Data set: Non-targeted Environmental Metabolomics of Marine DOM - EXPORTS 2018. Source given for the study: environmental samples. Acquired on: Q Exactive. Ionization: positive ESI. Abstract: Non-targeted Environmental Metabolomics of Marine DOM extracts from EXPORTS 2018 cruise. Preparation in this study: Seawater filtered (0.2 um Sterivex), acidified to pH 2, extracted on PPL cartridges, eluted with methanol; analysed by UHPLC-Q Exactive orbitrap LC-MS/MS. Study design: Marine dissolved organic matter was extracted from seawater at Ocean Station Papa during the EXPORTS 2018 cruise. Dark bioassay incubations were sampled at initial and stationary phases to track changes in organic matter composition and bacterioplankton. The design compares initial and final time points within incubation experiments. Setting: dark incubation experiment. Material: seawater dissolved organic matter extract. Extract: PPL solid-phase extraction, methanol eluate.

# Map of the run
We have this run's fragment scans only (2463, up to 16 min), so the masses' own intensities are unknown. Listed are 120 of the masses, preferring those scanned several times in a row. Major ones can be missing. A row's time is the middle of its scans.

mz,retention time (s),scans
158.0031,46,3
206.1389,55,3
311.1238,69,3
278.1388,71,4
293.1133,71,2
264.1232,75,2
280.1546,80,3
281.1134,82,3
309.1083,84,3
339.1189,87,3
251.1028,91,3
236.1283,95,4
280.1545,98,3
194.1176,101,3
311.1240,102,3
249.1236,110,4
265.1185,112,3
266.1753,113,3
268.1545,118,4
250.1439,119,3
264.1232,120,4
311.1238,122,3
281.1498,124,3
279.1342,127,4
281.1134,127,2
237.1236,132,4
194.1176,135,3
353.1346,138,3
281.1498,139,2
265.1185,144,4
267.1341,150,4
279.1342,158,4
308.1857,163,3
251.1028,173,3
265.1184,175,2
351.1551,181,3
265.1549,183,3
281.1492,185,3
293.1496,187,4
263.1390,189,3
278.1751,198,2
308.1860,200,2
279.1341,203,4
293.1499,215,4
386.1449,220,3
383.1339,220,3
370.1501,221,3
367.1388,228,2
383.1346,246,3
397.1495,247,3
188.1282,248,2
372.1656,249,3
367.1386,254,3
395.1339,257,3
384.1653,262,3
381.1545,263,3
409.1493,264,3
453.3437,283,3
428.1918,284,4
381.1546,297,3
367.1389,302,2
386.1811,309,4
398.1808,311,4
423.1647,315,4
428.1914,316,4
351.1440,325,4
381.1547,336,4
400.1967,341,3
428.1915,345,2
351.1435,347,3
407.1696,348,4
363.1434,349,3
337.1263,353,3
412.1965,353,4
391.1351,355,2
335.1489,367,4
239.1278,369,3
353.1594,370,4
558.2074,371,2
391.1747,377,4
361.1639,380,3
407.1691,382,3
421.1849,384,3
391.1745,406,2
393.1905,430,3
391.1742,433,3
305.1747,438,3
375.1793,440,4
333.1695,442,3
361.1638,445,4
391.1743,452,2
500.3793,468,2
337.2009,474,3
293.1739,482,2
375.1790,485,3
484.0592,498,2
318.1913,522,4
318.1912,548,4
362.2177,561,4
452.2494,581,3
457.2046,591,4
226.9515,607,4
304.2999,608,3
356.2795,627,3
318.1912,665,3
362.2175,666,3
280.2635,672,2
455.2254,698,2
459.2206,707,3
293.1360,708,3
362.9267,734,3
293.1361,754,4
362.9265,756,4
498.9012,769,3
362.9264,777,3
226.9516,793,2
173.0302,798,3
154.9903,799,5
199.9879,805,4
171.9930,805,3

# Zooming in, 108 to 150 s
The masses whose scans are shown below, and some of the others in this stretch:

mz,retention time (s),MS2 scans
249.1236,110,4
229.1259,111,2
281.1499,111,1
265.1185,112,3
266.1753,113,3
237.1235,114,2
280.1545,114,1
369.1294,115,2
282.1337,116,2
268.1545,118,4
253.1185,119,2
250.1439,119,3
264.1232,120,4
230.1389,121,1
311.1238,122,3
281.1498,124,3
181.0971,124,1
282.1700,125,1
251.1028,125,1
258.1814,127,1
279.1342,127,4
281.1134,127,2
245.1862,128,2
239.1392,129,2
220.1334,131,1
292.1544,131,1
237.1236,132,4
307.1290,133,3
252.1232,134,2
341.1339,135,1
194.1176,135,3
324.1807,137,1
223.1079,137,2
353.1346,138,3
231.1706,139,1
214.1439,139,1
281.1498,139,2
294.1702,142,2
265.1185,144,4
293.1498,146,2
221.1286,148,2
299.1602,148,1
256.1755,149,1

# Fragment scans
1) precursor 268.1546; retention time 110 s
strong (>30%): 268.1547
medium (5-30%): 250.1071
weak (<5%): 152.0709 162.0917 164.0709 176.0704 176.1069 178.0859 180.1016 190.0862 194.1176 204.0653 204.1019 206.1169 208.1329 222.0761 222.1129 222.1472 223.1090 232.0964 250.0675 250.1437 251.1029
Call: The ion is C14H22NO4+.

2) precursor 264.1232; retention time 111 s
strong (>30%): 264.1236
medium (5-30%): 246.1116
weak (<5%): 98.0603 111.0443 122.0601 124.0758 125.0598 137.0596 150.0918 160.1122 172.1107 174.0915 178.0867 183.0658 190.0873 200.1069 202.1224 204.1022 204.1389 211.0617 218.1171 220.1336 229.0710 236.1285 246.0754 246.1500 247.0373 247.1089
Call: The ion is C14H18NO4+.
Peaks: m/z 264.1236 precursor | m/z 236.1285 C13H18NO3+ loss of CO | m/z 220.1336 C13H18NO2+ loss of CO2 | m/z 218.1171 C13H16NO2+ loss of CH2O2 | m/z 204.1022 C12H14NO2+ loss of C2H4O2 | m/z 202.1224 C13H16NO+ loss of CH2O3 | m/z 200.1069 C13H14NO+ loss of CH2O2 + H2O | m/z 190.0873 C11H12NO2+ loss of C3H6O2 | m/z 183.0658 C9H11O4+ loss of C5H7N | m/z 178.0867 C10H12NO2+ loss of C4H6O2 | m/z 174.0915 C11H12NO+ loss of C3H6O3 | m/z 160.1122 C11H14N+ | m/z 150.0918 C9H12NO+ | m/z 137.0596 C8H9O2+ | m/z 125.0598 C7H9O2+ | m/z 124.0758 C7H10NO+ | m/z 122.0601 C7H8NO+ | m/z 111.0443 C6H7O2+ | m/z 98.0603 C5H8NO+

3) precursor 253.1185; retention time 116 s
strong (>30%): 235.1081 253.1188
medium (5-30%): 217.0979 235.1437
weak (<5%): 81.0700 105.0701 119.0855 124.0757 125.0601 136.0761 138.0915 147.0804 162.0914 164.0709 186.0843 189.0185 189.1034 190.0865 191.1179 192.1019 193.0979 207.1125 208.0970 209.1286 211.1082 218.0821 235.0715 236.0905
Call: C12H17N2O4+; most likely C12H16N2O4 as [M+H]+. No structure assigned.
Peaks: m/z 253.1188 precursor | m/z 235.1081 C12H15N2O3+ loss of H2O | m/z 218.0821 C12H12NO3+ loss of H2O + NH3 | m/z 217.0979 C12H13N2O2+ loss of 2 H2O | m/z 211.1082 C10H15N2O3+ loss of C2H2O | m/z 209.1286 C11H17N2O2+ loss of CO2 | m/z 208.0970 C11H14NO3+ loss of CH3NO | m/z 207.1125 C11H15N2O2+ loss of CH2O2 | m/z 193.0979 C10H13N2O2+ loss of C2H4O2 | m/z 192.1019 C11H14NO2+ loss of CH3NO2 | m/z 191.1179 C11H15N2O+ loss of CH2O3 | m/z 190.0865 C11H12NO2+ loss of CH5NO2 | m/z 164.0709 C9H10NO2+ loss of C3H7NO2 | m/z 162.0914 C10H12NO+ loss of C2H5NO3 | m/z 147.0804 C10H11O+ | m/z 138.0915 C8H12NO+ | m/z 136.0761 C8H10NO+ | m/z 125.0601 C7H9O2+ | m/z 124.0757 C7H10NO+ | m/z 119.0855 C9H11+ | m/z 105.0701 C8H9+ | m/z 81.0700 C6H9+

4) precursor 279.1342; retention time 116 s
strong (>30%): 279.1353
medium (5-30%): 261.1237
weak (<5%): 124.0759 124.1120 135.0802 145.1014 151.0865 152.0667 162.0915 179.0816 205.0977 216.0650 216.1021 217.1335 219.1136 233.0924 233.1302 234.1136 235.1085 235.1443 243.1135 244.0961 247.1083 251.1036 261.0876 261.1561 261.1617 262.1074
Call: The ion is C14H19N2O4+.
Peaks: m/z 279.1353 precursor | m/z 262.1074 C14H16NO4+ loss of NH3 | m/z 261.1237 C14H17N2O3+ loss of H2O | m/z 251.1036 C12H15N2O4+ loss of C2H4 | m/z 247.1083 C13H15N2O3+ loss of CH4O | m/z 244.0961 C14H14NO3+ loss of H2O + NH3 | m/z 243.1135 C14H15N2O2+ loss of 2 H2O | m/z 235.1443 C13H19N2O2+ loss of CO2 | m/z 235.1085 C12H15N2O3+ loss of C2H4O | m/z 233.0924 C12H13N2O3+ loss of C2H6O | m/z 219.1136 C12H15N2O2+ loss of C2H4O2 | m/z 217.1335 C13H17N2O+ loss of CH2O3 | m/z 216.1021 C13H14NO2+ loss of CH5NO2 | m/z 216.0650 C12H10NO3+ | m/z 205.0977 C11H13N2O2+ loss of C3H6O2 | m/z 179.0816 C9H11N2O2+ | m/z 162.0915 C10H12NO+ | m/z 151.0865 C8H11N2O+ | m/z 145.1014 C11H13+ | m/z 135.0802 C9H11O+ | m/z 124.1120 C8H14N+ | m/z 124.0759 C7H10NO+

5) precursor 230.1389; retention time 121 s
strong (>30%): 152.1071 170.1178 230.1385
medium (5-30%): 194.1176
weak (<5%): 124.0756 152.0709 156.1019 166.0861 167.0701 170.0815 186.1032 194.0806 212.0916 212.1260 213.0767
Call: C11H20NO4+; most likely C11H19NO4 as [M+H]+. No structure assigned.
Peaks: m/z 230.1385 precursor | m/z 194.1176 C11H16NO2+ loss of 2 H2O | m/z 170.1178 C9H16NO2+ loss of C2H4O2 | m/z 170.0815 C8H12NO3+ loss of C3H8O | m/z 156.1019 C8H14NO2+ loss of C3H6O2 | m/z 152.1071 C9H14NO+ loss of C2H6O3

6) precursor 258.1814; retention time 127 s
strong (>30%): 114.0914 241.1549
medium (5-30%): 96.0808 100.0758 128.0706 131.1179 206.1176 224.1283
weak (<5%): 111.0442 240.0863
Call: C12H24N3O3+; most likely C12H23N3O3 as [M+H]+. No structure assigned. Likely class: Fatty Acyls.
Peaks: m/z 241.1549 C12H21N2O3+ loss of NH3 | m/z 131.1179 C6H15N2O+ | m/z 128.0706 C6H10NO2+ | m/z 114.0914 C6H12NO+ | m/z 111.0442 C6H7O2+ | m/z 100.0758 C5H10NO+ | m/z 96.0808 C6H10N+
Ranked candidates for C12H23N3O3 [M+H]+: NC(=O)CCCCCNC(=O)CCCCC(N)=O (in silico), p=18% | other, p=82%

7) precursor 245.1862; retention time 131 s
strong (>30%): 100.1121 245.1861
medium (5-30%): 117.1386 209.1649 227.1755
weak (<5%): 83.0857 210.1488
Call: C12H25N2O3+; most likely C12H24N2O3 as [M+H]+. No structure assigned.
Peaks: m/z 245.1861 precursor | m/z 227.1755 C12H23N2O2+ loss of H2O | m/z 210.1488 C12H20NO2+ loss of H2O + NH3 | m/z 209.1649 C12H21N2O+ loss of 2 H2O | m/z 117.1386 C6H17N2+ | m/z 100.1121 C6H14N+ | m/z 83.0857 C6H11+
Ranked candidates for C12H24N2O3 [M+H]+: 6-(6-aminohexylamino)-6-oxohexanoic acid, NCCCCCCNC(=O)CCCCC(=O)O (in silico), p=22% | other, p=78%

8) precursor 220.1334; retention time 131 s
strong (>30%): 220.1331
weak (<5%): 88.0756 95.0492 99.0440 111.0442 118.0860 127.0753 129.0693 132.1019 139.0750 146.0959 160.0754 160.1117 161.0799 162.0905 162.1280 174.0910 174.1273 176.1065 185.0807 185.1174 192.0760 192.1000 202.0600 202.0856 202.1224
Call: C13H18NO2+; most likely C13H17NO2 as [M+H]+. No structure assigned.
Peaks: m/z 220.1331 precursor | m/z 202.1224 C13H16NO+ loss of H2O | m/z 176.1065 C11H14NO+ loss of C2H4O | m/z 174.1273 C12H16N+ loss of CH2O2 | m/z 174.0910 C11H12NO+ loss of C2H6O | m/z 162.1280 C11H16N+ loss of C2H2O2 | m/z 162.0905 C10H12NO+ loss of C3H6O | m/z 160.1117 C11H14N+ loss of C2H4O2 | m/z 160.0754 C10H10NO+ loss of C3H8O | m/z 146.0959 C10H12N+ loss of C3H6O2 | m/z 139.0750 C8H11O2+ loss of C5H7N | m/z 132.1019 C6H14NO2+ loss of C7H4 | m/z 129.0693 C10H9+ loss of C3H9NO2 | m/z 127.0753 C7H11O2+ loss of C6H7N | m/z 118.0860 C5H12NO2+ | m/z 111.0442 C6H7O2+ | m/z 99.0440 C5H7O2+ | m/z 95.0492 C6H7O+ | m/z 88.0756 C4H10NO+

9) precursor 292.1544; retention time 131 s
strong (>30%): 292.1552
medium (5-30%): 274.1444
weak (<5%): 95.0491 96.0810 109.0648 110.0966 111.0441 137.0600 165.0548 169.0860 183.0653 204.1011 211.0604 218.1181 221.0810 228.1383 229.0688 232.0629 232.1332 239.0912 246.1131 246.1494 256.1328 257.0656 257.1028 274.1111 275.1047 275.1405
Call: C16H22NO4+; most likely C16H21NO4 as [M+H]+. No structure assigned.
Peaks: m/z 292.1552 precursor | m/z 274.1444 C16H20NO3+ loss of H2O | m/z 256.1328 C16H18NO2+ loss of 2 H2O | m/z 246.1494 C15H20NO2+ loss of CH2O2 | m/z 246.1131 C14H16NO3+ loss of C2H6O | m/z 232.1332 C14H18NO2+ loss of C2H4O2 | m/z 228.1383 C15H18NO+ loss of CH2O2 + H2O | m/z 221.0810 C12H13O4+ loss of C4H9N | m/z 218.1181 C13H16NO2+ loss of C3H6O2 | m/z 204.1011 C12H14NO2+ loss of C4H8O2 | m/z 183.0653 C9H11O4+ | m/z 169.0860 C9H13O3+ | m/z 165.0548 C9H9O3+ | m/z 137.0600 C8H9O2+ | m/z 111.0441 C6H7O2+ | m/z 110.0966 C7H12N+ | m/z 109.0648 C7H9O+ | m/z 96.0810 C6H10N+ | m/z 95.0491 C6H7O+

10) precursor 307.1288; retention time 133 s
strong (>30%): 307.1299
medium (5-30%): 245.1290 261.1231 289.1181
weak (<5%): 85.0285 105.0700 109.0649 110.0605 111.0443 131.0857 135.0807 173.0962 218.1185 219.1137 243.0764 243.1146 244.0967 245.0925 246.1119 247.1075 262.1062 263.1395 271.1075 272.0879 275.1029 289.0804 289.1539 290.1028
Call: The ion is C15H19N2O5+.
Peaks: m/z 307.1299 precursor | m/z 290.1028 C15H16NO5+ loss of NH3 | m/z 289.1181 C15H17N2O4+ loss of H2O | m/z 275.1029 C14H15N2O4+ loss of CH4O | m/z 271.1075 C15H15N2O3+ loss of 2 H2O | m/z 263.1395 C14H19N2O3+ loss of CO2 | m/z 261.1231 C14H17N2O3+ loss of CH2O2 | m/z 247.1075 C13H15N2O3+ loss of C2H4O2 | m/z 246.1119 C14H16NO3+ loss of CH3NO2 | m/z 245.1290 C14H17N2O2+ loss of CH2O3 | m/z 245.0925 C13H13N2O3+ loss of C2H6O2 | m/z 244.0967 C14H14NO3+ loss of CH5NO2 | m/z 243.0764 C13H11N2O3+ | m/z 219.1137 C12H15N2O2+ loss of C3H4O3 | m/z 218.1185 C13H16NO2+ loss of C2H3NO3 | m/z 173.0962 C12H13O+ | m/z 135.0807 C9H11O+ | m/z 131.0857 C10H11+ | m/z 111.0443 C6H7O2+ | m/z 110.0605 C6H8NO+ | m/z 109.0649 C7H9O+ | m/z 105.0700 C8H9+ | m/z 85.0285 C4H5O2+

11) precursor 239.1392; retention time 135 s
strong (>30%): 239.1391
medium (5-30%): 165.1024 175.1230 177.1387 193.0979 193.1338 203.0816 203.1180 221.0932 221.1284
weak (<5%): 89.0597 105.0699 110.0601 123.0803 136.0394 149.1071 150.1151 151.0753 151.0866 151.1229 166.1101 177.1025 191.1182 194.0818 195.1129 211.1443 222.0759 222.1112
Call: The ion is C12H19N2O3+.
Peaks: m/z 239.1391 precursor | m/z 221.1284 C12H17N2O2+ loss of H2O | m/z 211.1443 C11H19N2O2+ loss of CO | m/z 203.1180 C12H15N2O+ loss of 2 H2O | m/z 195.1129 C10H15N2O2+ loss of C2H4O | m/z 194.0818 C10H12NO3+ loss of C2H7N | m/z 193.1338 C11H17N2O+ loss of CH2O2 | m/z 193.0979 C10H13N2O2+ loss of C2H6O | m/z 191.1182 C11H15N2O+ loss of CH4O2 | m/z 177.1387 C11H17N2+ loss of CH2O3 | m/z 177.1025 C10H13N2O+ loss of C2H6O2 | m/z 175.1230 C11H15N2+ loss of CH2O2 + H2O | m/z 165.1024 C9H13N2O+ loss of C3H6O2 | m/z 151.1229 C9H15N2+ loss of C3H4O3 | m/z 151.0866 C8H11N2O+ loss of C4H8O2 | m/z 151.0753 C9H11O2+ loss of C3H8N2O | m/z 149.1071 C9H13N2+ loss of C3H6O3 | m/z 136.0394 C7H6NO2+ | m/z 110.0601 C6H8NO+

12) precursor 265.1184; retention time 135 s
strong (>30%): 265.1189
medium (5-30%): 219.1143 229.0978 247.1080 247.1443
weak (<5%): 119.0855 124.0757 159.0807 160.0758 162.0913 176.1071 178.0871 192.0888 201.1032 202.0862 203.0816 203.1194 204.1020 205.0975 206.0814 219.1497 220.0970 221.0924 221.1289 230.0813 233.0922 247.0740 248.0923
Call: The ion is C13H17N2O4+.
Peaks: m/z 265.1189 precursor | m/z 248.0923 C13H14NO4+ loss of NH3 | m/z 247.1080 C13H15N2O3+ loss of H2O | m/z 233.0922 C12H13N2O3+ loss of CH4O | m/z 230.0813 C13H12NO3+ loss of H2O + NH3 | m/z 229.0978 C13H13N2O2+ loss of 2 H2O | m/z 221.1289 C12H17N2O2+ loss of CO2 | m/z 221.0924 C11H13N2O3+ loss of C2H4O | m/z 220.0970 C12H14NO3+ loss of CH3NO | m/z 205.0975 C11H13N2O2+ loss of C2H4O2 | m/z 204.1020 C12H14NO2+ loss of CH3NO2 | m/z 203.0816 C11H11N2O2+ loss of C2H6O2 | m/z 202.0862 C12H12NO2+ loss of CH5NO2 | m/z 201.1032 C12H13N2O+ loss of CH2O2 + H2O | m/z 162.0913 C10H12NO+ | m/z 119.0855 C9H11+

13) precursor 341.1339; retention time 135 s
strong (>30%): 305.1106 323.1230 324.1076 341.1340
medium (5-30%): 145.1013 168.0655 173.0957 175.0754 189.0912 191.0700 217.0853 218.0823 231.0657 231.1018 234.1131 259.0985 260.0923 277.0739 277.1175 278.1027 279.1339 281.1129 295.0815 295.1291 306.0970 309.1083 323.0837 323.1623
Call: The ion is C15H21N2O7+.
Peaks: m/z 341.1340 precursor | m/z 324.1076 C15H18NO7+ loss of NH3 | m/z 323.1230 C15H19N2O6+ loss of H2O | m/z 309.1083 C14H17N2O6+ loss of CH4O | m/z 306.0970 C15H16NO6+ loss of H2O + NH3 | m/z 295.1291 C14H19N2O5+ loss of CH2O2 | m/z 295.0815 C14H15O7+ loss of CH6N2 | m/z 281.1129 C13H17N2O5+ loss of C2H4O2 | m/z 279.1339 C14H19N2O4+ loss of CH2O3 | m/z 278.1027 C14H16NO5+ loss of CH5NO2 | m/z 277.1175 C14H17N2O4+ loss of CH2O2 + H2O | m/z 260.0923 C14H14NO4+ | m/z 234.1131 C13H16NO3+ | m/z 231.1018 C14H15O3+ | m/z 231.0657 C13H11O4+ | m/z 217.0853 C13H13O3+ | m/z 191.0700 C11H11O3+ | m/z 189.0912 C12H13O2+ | m/z 175.0754 C11H11O2+ | m/z 173.0957 C12H13O+ | m/z 168.0655 C8H10NO3+ | m/z 145.1013 C11H13+

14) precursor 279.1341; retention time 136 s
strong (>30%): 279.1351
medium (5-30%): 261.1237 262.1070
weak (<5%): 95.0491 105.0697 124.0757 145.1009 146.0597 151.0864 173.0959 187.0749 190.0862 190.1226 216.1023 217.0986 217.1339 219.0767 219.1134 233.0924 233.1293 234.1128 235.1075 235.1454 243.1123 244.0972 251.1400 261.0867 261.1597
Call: The ion is C14H19N2O4+.
Peaks: m/z 279.1351 precursor | m/z 262.1070 C14H16NO4+ loss of NH3 | m/z 261.1237 C14H17N2O3+ loss of H2O | m/z 251.1400 C13H19N2O3+ loss of CO | m/z 244.0972 C14H14NO3+ loss of H2O + NH3 | m/z 243.1123 C14H15N2O2+ loss of 2 H2O | m/z 235.1075 C12H15N2O3+ loss of C2H4O | m/z 234.1128 C13H16NO3+ loss of CH3NO | m/z 233.1293 C13H17N2O2+ loss of CH2O2 | m/z 233.0924 C12H13N2O3+ loss of C2H6O | m/z 219.1134 C12H15N2O2+ loss of C2H4O2 | m/z 219.0767 C11H11N2O3+ loss of C3H8O | m/z 217.1339 C13H17N2O+ loss of CH2O3 | m/z 216.1023 C13H14NO2+ loss of CH5NO2 | m/z 190.1226 C12H16NO+ loss of C2H3NO3 | m/z 190.0862 C11H12NO2+ loss of C3H7NO2 | m/z 187.0749 C12H11O2+ loss of C2H8N2O2 | m/z 173.0959 C12H13O+ | m/z 151.0864 C8H11N2O+ | m/z 146.0597 C9H8NO+ | m/z 145.1009 C11H13+ | m/z 124.0757 C7H10NO+ | m/z 105.0697 C8H9+ | m/z 95.0491 C6H7O+

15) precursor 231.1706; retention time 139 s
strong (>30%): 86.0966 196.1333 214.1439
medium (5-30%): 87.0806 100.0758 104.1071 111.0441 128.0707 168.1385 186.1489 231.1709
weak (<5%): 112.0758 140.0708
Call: C11H23N2O3+; most likely C11H22N2O3 as [M+H]+. No structure assigned. Likely class: Fatty Acyls.
Peaks: m/z 231.1709 precursor | m/z 214.1439 C11H20NO3+ loss of NH3 | m/z 196.1333 C11H18NO2+ loss of H2O + NH3 | m/z 186.1489 C10H20NO2+ loss of CH3NO | m/z 168.1385 C10H18NO+ loss of CH5NO2 | m/z 128.0707 C6H10NO2+ | m/z 111.0441 C6H7O2+ | m/z 104.1071 C5H14NO+ | m/z 100.0758 C5H10NO+ | m/z 87.0806 C5H11O+ | m/z 86.0966 C5H12N+
Ranked candidates for C11H22N2O3 [M+H]+: NC(=O)CCCCC(=O)NCCCCCO (in silico), p=14% | other, p=86%

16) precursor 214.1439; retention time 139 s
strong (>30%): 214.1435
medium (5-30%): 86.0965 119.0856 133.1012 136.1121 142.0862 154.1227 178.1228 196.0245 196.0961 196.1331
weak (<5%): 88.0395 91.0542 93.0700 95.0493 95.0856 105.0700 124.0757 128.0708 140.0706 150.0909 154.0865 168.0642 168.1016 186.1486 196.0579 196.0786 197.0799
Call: Comes out with scan 15, and the two masses fit one molecule, C11H22N2O3, as [M+H]+ there and [M+H-NH3]+ here. That would make the ion C11H20NO3+.
Peaks: m/z 214.1435 precursor | m/z 196.1331 C11H18NO2+ loss of H2O | m/z 186.1486 C10H20NO2+ loss of CO | m/z 178.1228 C11H16NO+ loss of 2 H2O | m/z 168.1016 C9H14NO2+ loss of C2H6O | m/z 154.1227 C9H16NO+ loss of C2H4O2 | m/z 154.0865 C8H12NO2+ loss of C3H8O | m/z 150.0909 C9H12NO+ | m/z 142.0862 C7H12NO2+ loss of C4H8O | m/z 140.0706 C7H10NO2+ loss of C4H10O | m/z 136.1121 C9H14N+ loss of C2H6O3 | m/z 133.1012 C10H13+ | m/z 128.0708 C6H10NO2+ loss of C5H10O | m/z 124.0757 C7H10NO+ loss of C4H10O2 | m/z 119.0856 C9H11+ | m/z 105.0700 C8H9+ | m/z 95.0856 C7H11+ | m/z 95.0493 C6H7O+ | m/z 93.0700 C7H9+ | m/z 91.0542 C7H7+ | m/z 88.0395 C3H6NO2+ | m/z 86.0965 C5H12N+

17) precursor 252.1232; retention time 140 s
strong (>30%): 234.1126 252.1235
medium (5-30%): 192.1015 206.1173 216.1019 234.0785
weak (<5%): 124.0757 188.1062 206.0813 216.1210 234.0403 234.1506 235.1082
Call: C13H18NO4+; most likely C13H17NO4 as [M+H]+. No structure assigned.
Peaks: m/z 252.1235 precursor | m/z 234.1126 C13H16NO3+ loss of H2O | m/z 216.1019 C13H14NO2+ loss of 2 H2O | m/z 206.1173 C12H16NO2+ loss of CH2O2 | m/z 206.0813 C11H12NO3+ loss of C2H6O | m/z 192.1015 C11H14NO2+ loss of C2H4O2 | m/z 188.1062 C12H14NO+ loss of CH2O2 + H2O

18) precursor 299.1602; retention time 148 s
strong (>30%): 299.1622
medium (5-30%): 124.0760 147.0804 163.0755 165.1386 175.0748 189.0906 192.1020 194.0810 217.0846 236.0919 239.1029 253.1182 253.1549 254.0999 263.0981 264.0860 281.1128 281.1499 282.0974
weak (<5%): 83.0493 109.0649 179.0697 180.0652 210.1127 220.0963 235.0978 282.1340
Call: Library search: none. No confident formula. Losses from the precursor: NH3 to 282.1340, H2O to 281.1499, CH2O2 to 253.1549, C2H6O to 253.1182. Small ions: 165.1386 C10H17N2+, 124.0760 C7H10NO+, 109.0649 C7H9O+, 83.0493 C5H7O+.

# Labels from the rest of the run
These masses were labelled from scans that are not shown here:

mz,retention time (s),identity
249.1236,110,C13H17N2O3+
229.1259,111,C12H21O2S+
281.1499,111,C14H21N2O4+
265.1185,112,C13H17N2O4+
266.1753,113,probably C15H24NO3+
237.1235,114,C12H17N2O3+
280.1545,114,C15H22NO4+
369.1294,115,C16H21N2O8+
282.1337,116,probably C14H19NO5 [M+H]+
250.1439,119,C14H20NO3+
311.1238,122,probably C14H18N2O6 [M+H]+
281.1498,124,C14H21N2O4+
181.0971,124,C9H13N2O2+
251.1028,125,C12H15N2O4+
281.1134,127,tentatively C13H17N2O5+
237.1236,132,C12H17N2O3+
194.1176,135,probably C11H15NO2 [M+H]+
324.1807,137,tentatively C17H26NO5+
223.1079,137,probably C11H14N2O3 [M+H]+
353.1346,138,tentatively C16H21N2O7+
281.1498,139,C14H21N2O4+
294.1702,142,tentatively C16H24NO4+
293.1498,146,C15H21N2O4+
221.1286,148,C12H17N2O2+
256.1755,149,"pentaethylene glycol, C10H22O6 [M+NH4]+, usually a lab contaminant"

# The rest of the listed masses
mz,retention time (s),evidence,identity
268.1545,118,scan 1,probably C14H22NO4+
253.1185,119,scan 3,probably C12H16N2O4 [M+H]+
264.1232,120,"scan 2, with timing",probably [M+H-H2O]+ of the molecule that gives 282.1337 (C14H19NO5)
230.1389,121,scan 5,probably C11H19NO4 [M+H]+
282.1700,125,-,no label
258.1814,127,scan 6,probably C12H23N3O3 [M+H]+
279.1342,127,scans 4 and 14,C14H19N2O4+
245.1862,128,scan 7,probably C12H24N2O3 [M+H]+
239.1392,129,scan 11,C12H19N2O3+
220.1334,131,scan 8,probably C13H17NO2 [M+H]+
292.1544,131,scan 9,probably C16H21NO4 [M+H]+
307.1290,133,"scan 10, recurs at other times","C15H19N2O5+ (perhaps background, or a peak's tail)"
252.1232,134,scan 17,probably C13H17NO4 [M+H]+
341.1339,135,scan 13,C15H21N2O7+
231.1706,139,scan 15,probably C11H22N2O3 [M+H]+
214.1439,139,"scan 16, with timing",probably [M+H-NH3]+ of the molecule that gives 231.1706 (C11H22N2O3)
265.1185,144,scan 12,C13H17N2O4+
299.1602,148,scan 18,no label

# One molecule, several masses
- At 116 s, 2 masses probably come from one molecule, C14H19NO5: 282.1337 [M+H]+ and 264.1232 [M+H-H2O]+.
- At 139 s, 2 masses probably come from one molecule, C11H22N2O3: 231.1706 [M+H]+ and 214.1439 [M+H-NH3]+.